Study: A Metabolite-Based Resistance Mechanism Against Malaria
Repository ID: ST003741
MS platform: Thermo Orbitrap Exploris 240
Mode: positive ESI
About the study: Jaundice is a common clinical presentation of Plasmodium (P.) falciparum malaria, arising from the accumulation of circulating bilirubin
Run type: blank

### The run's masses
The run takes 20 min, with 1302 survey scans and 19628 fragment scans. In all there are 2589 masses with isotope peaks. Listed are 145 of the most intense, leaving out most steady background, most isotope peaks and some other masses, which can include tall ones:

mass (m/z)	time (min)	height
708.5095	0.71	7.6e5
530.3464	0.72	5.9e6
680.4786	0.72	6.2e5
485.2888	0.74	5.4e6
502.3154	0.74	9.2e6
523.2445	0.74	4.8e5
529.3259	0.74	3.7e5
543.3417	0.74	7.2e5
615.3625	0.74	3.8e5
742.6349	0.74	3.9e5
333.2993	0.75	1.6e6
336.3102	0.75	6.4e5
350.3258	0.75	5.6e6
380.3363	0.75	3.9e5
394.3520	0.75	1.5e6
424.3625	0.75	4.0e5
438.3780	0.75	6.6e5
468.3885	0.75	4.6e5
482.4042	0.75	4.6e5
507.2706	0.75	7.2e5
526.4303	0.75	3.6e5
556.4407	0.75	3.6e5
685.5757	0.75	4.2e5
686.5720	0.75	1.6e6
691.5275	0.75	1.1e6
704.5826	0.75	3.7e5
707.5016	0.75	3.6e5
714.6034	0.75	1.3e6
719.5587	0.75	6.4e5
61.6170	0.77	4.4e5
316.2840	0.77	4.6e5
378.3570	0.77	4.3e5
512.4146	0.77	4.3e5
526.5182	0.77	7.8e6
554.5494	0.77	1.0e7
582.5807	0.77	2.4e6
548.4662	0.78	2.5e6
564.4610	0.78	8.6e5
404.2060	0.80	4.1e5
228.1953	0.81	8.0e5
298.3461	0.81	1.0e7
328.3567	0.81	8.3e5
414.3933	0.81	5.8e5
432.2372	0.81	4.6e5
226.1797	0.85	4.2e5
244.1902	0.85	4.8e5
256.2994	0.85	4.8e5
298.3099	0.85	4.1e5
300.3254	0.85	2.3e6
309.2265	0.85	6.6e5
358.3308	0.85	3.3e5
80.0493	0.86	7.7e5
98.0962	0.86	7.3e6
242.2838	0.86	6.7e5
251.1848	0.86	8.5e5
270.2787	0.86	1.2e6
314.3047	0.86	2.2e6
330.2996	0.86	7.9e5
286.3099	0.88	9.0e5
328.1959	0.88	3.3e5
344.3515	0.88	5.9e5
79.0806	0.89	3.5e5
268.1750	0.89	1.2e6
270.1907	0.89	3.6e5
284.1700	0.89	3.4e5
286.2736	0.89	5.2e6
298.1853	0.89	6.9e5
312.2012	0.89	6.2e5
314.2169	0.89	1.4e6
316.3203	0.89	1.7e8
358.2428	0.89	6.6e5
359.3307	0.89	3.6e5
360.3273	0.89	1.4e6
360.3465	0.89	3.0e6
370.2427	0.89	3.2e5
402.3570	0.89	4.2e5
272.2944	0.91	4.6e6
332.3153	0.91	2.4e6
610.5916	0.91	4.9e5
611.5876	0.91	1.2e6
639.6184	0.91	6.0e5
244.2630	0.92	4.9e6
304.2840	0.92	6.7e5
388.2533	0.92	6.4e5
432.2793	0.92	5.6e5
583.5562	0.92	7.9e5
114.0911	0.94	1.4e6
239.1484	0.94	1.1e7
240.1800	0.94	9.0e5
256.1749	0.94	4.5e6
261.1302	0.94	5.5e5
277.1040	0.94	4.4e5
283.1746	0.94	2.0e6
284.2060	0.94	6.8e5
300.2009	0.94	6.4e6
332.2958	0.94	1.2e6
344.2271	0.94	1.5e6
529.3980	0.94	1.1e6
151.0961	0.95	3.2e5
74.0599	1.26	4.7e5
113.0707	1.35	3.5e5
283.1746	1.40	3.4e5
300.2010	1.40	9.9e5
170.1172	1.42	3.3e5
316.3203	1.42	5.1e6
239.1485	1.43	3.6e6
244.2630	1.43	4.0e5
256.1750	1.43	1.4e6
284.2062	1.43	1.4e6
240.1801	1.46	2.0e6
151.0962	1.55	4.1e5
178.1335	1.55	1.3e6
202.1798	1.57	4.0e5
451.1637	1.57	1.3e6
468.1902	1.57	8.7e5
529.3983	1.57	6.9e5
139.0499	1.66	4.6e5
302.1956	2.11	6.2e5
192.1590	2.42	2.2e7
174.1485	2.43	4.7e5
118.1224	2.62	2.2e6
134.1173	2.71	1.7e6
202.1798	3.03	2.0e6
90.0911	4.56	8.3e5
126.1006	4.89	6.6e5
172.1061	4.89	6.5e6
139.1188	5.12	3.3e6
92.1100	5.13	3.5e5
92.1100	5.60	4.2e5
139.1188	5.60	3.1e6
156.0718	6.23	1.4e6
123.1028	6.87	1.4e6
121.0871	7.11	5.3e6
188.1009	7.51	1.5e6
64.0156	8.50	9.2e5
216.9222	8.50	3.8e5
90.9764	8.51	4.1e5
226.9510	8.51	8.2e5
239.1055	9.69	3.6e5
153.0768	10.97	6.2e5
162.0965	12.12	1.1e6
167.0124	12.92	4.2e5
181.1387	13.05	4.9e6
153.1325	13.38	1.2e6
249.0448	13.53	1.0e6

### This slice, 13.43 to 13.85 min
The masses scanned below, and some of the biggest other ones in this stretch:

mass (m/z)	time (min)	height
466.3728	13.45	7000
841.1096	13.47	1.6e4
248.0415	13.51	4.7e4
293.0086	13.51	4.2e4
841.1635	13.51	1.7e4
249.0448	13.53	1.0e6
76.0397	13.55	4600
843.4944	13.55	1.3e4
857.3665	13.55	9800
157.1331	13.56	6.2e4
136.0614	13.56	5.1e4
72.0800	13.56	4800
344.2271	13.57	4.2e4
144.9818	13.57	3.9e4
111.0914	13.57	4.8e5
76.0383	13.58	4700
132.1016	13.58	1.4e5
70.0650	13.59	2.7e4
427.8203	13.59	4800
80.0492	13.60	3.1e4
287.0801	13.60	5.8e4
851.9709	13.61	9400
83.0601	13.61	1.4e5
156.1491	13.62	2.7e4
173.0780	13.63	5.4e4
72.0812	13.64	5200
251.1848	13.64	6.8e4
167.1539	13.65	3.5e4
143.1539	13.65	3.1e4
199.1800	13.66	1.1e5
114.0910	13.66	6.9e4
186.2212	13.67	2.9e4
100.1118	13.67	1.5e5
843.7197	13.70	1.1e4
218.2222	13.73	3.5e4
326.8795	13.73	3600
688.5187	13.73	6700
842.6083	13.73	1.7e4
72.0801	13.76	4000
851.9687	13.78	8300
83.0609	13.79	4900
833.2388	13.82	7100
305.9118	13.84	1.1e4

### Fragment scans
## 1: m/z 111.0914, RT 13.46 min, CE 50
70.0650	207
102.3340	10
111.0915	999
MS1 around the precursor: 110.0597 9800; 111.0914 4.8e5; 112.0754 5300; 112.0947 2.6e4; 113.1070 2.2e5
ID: Composition C6H11N2+; not identified further. This scan alone may not settle the call. Confidence 0.97.

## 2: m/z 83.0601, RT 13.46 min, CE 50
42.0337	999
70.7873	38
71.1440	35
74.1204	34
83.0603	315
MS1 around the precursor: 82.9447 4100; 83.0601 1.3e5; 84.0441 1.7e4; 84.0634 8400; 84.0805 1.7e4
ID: Composition C4H7N2+; not identified further. This scan alone may not settle the call. Confidence 0.98.

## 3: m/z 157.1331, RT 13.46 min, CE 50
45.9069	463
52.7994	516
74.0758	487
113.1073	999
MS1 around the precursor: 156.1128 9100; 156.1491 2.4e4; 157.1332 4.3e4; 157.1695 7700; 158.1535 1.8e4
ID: Tentative composition C8H17N2O+. Some main peaks are unassigned, so the spectrum may be mixed.

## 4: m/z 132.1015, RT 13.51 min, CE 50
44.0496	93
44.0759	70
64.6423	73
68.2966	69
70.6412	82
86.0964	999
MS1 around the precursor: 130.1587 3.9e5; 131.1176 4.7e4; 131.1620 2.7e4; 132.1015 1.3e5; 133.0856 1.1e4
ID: Precursor loses CH2O2 to 86.0964. C6H14NO2+; most likely C6H13NO2 as [M+H]+. No structure assigned. Confidence 0.99. Class: Carboxylic acids and derivatives.
Chance of each structure for C6H13NO2 [M+H]+: Leucine, CC(C)CC(N)C(=O)O: 0.33; none of these: 0.67

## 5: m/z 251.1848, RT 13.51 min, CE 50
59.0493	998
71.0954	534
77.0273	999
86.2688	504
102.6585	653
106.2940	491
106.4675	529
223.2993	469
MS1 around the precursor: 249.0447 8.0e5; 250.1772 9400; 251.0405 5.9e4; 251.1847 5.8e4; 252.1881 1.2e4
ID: Composition C12H27O5+; not identified further. This scan alone may not settle the call. Some main peaks are unassigned, so the spectrum may be mixed. The spectrum may be mixed.

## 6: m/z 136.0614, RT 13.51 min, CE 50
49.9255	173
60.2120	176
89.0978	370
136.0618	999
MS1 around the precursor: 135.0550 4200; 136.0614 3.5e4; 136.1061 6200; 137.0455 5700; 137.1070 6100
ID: Composition C5H6N5+; not identified further. This scan alone may not settle the call.

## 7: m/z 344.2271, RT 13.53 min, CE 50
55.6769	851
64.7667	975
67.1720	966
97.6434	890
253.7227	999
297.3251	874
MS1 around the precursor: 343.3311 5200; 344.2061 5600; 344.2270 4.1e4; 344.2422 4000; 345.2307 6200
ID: Tentative composition C14H34NO8+. This scan alone may not settle the call. Some main peaks are unassigned, so the spectrum may be mixed.

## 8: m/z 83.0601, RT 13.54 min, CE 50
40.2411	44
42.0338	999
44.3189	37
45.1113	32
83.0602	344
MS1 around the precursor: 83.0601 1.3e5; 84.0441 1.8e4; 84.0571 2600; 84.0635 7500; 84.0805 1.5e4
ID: Composition C4H7N2+; not identified further. This scan alone may not settle the call. Confidence 0.98.

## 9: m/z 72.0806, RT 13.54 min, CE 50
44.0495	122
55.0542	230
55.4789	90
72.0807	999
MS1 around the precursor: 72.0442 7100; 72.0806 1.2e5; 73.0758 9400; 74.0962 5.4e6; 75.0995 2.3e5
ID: Precursor loses NH3 to 55.0542, C2H4 to 44.0495. C4H10N+; most likely C4H9N as [M+H]+. No structure assigned. Confidence 0.88.
Chance of each structure for C4H9N [M+H]+: Pyrrolidine, C1CCNC1: 0.18; butan-1-imine, CCCC=N: 0.03; none of these: 0.79

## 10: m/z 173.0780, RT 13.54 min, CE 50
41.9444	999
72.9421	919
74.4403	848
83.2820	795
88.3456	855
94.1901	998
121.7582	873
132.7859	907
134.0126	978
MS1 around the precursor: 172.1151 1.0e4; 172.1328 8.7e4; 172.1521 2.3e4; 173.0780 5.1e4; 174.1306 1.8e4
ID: Composition C6H14NaO4+; not identified further. Another ion of the same compound would help confirm this. Some main peaks are unassigned, so the spectrum may be mixed.

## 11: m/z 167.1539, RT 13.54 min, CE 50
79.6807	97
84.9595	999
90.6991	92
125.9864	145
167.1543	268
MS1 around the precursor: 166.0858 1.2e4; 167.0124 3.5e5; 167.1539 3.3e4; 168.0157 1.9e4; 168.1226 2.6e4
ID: Likely inorganic or metal-containing ion. This scan alone may not settle the call. Confidence 0.78. The spectrum may be mixed.

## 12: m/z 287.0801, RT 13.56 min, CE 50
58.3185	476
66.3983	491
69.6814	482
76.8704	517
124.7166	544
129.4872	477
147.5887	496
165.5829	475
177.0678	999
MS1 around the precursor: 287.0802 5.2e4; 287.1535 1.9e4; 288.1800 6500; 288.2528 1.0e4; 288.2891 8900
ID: Tentative composition C9H21O6P2+. This scan alone may not settle the call. Some main peaks are unassigned, so the spectrum may be mixed.

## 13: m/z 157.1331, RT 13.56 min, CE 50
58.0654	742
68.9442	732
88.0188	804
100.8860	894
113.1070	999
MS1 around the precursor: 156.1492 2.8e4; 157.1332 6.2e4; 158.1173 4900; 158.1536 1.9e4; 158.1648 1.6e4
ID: Fragment formulas: 113.1070 C6H13N2+, 58.0654 C3H8N+. C8H17N2O+; most likely C8H16N2O as [M+H]+. No structure assigned. Some main peaks are unassigned, so the spectrum may be mixed.

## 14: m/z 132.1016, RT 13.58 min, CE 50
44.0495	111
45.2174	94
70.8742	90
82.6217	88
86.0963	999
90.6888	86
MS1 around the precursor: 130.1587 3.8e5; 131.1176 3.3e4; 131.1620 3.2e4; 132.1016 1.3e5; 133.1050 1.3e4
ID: Precursor loses CH2O2 to 86.0963. Assigned product ions: 86.0963 C5H12N+, 44.0495 C2H6N+. C6H14NO2+; most likely C6H13NO2 as [M+H]+. No structure assigned. Confidence 0.99. Class: Carboxylic acids and derivatives.
Chance of each structure for C6H13NO2 [M+H]+: Leucine, CC(C)CC(N)C(=O)O: 0.33; none of these: 0.67

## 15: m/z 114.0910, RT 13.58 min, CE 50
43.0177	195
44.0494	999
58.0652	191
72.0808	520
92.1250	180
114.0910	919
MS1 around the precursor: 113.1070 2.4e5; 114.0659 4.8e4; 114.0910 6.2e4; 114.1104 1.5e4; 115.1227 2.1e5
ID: Precursor loses C2H2O to 72.0808. C6H12NO+; most likely C6H11NO as [M+H]+. No structure assigned. Confidence 0.89. The spectrum may be mixed.

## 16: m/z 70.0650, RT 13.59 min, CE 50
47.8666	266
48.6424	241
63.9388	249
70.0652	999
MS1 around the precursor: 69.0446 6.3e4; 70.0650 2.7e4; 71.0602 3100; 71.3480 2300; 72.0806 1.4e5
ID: Composition C4H8N+; not identified further. This scan alone may not settle the call.

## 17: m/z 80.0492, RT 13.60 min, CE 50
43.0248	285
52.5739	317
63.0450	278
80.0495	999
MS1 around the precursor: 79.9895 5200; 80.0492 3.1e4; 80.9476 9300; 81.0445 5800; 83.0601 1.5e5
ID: Tentative composition C5H6N+. Possibly formed in the source.

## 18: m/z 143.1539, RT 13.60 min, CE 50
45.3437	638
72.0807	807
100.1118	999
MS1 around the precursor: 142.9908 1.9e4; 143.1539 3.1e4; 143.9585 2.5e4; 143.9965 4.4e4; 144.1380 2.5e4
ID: Composition C8H19N2+; not identified further. Confidence 1.00. The spectrum may be mixed.

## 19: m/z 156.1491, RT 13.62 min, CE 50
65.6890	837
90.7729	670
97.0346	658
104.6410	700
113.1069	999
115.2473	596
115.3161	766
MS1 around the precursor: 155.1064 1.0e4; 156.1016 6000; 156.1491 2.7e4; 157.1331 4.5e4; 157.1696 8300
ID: Composition C8H18N3+; not identified further. This scan alone may not settle the call. Some main peaks are unassigned, so the spectrum may be mixed.

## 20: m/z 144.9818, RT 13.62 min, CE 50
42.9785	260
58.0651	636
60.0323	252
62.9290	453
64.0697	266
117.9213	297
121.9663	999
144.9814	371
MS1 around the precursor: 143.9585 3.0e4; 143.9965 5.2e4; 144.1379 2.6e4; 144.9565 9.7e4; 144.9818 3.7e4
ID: Likely inorganic or metal-containing ion. Confidence 0.65. The spectrum may be mixed.

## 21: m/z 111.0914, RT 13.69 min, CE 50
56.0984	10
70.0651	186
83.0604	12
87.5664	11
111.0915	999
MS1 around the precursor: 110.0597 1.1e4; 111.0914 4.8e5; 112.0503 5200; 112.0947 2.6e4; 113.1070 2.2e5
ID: Assigned ions: 83.0604 C4H7N2+, 70.0651 C4H8N+. Composition C6H11N2+; not identified further. Confidence 1.00.

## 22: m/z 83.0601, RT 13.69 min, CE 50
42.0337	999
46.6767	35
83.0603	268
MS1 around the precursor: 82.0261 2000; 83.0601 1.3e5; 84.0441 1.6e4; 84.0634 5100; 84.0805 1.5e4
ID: Composition C4H7N2+; not identified further. This scan alone may not settle the call. Confidence 0.98.

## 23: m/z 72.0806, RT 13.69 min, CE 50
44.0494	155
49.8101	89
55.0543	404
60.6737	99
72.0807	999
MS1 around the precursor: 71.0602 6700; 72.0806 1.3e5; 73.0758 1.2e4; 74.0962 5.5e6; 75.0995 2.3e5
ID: Precursor loses NH3 to 55.0543, C2H4 to 44.0494. C4H10N+; most likely C4H9N as [M+H]+. No structure assigned. Confidence 0.88.
Chance of each structure: Pyrrolidine, C1CCNC1 as [M+H]+: 0.22; 1-aminobutan-2-ol, CCC(O)CN as [M+H-H2O]+: 0.03; none of these: 0.75

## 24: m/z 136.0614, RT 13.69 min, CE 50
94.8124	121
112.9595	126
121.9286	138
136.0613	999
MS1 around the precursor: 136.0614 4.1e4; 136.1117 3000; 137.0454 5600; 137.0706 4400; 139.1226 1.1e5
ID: Composition C5H6N5+; not identified further. This scan alone may not settle the call.

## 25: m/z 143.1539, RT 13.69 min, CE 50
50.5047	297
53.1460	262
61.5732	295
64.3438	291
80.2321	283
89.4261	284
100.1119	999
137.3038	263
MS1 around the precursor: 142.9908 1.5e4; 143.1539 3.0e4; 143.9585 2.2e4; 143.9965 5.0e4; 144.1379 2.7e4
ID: Composition C8H19N2+; not identified further. This scan alone may not settle the call. Some main peaks are unassigned, so the spectrum may be mixed.

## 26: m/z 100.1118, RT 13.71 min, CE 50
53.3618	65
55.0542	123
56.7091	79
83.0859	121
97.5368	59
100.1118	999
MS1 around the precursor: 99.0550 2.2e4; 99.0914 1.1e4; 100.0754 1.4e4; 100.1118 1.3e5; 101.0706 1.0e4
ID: Precursor loses NH3 to 83.0859, C2H7N to 55.0542. Assigned ions: 83.0859 C6H11+, 55.0542 C4H7+. Composition C6H14N+; not identified further. Confidence 1.00.

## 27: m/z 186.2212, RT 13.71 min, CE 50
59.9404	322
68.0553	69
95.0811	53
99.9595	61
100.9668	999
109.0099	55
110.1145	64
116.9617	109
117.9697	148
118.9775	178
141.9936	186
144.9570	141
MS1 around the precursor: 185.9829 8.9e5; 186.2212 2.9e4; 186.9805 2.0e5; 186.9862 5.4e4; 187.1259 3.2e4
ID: Tentative composition C12H28N+. The call may need more than this one scan. Some main peaks are unassigned, so the spectrum may be mixed. The spectrum may be mixed.

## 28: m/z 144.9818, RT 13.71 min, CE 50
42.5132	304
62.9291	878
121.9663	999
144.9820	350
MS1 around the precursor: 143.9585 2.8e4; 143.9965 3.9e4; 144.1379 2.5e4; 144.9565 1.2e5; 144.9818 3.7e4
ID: Likely inorganic or metal-containing ion. Confidence 0.80. The spectrum may be mixed.

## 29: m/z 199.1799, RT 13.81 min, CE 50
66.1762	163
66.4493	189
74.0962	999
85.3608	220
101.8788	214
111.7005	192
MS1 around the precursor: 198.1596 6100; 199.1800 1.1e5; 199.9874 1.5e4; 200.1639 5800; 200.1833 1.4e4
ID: C11H23N2O+; most likely C11H22N2O as [M+H]+. No structure assigned. Confidence 0.89. Class: Organic carbonic acids and derivatives. This scan alone may not settle the call.
Chance of each structure for C11H22N2O [M+H]+: 3-cyclohexyl-1,1-diethylurea, CCN(CC)C(=O)NC1CCCCC1: 0.18; none of these: 0.82

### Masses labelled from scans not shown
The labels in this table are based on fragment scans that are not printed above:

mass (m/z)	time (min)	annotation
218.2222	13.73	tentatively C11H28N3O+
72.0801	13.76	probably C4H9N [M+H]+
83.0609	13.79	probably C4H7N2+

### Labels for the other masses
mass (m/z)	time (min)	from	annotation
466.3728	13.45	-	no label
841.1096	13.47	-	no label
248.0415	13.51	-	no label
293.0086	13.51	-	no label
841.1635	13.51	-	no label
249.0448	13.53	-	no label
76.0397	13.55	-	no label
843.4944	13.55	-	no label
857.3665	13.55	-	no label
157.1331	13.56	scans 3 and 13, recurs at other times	probably C8H16N2O [M+H]+ (the spectrum may be mixed) (perhaps background, or a peak's tail)
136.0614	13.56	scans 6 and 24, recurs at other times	probably C5H6N5+ (perhaps background, or a peak's tail)
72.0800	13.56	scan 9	probably C4H9N [M+H]+
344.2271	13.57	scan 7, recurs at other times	tentatively C14H34NO8+ (the spectrum may be mixed) (perhaps background, or a peak's tail)
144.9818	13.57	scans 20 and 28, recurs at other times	probably an inorganic or metal-containing ion (perhaps background, or a peak's tail)
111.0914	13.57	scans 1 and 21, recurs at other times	probably C6H11N2+ (perhaps background, or a peak's tail)
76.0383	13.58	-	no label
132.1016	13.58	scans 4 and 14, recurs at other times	probably C6H13NO2 [M+H]+ (perhaps background, or a peak's tail)
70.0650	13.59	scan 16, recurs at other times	probably C4H8N+ (perhaps background, or a peak's tail)
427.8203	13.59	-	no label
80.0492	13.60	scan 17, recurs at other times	tentatively C5H6N+ (perhaps background, or a peak's tail)
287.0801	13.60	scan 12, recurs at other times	tentatively C9H21O6P2+ (the spectrum may be mixed) (perhaps background, or a peak's tail)
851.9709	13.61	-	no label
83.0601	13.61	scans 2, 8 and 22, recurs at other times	probably C4H7N2+ (perhaps background, or a peak's tail)
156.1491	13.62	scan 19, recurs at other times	probably C8H18N3+ (the spectrum may be mixed) (perhaps background, or a peak's tail)
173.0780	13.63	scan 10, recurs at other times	probably C6H14NaO4+ (the spectrum may be mixed) (perhaps background, or a peak's tail)
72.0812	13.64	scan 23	probably C4H9N [M+H]+
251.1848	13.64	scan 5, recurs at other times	probably C12H27O5+ (the spectrum may be mixed) (perhaps background, or a peak's tail)
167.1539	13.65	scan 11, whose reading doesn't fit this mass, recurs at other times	no label (perhaps background, or a peak's tail)
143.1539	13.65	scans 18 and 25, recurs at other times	C8H19N2+ (the spectrum may be mixed) (perhaps background, or a peak's tail)
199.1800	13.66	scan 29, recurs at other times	probably C11H22N2O [M+H]+ (perhaps background, or a peak's tail)
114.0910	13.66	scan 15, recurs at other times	probably C6H11NO [M+H]+ (the spectrum may be mixed) (perhaps background, or a peak's tail)
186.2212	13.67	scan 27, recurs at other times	tentatively C12H28N+ (the spectrum may be mixed) (perhaps background, or a peak's tail)
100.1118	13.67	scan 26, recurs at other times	C6H14N+ (perhaps background, or a peak's tail)
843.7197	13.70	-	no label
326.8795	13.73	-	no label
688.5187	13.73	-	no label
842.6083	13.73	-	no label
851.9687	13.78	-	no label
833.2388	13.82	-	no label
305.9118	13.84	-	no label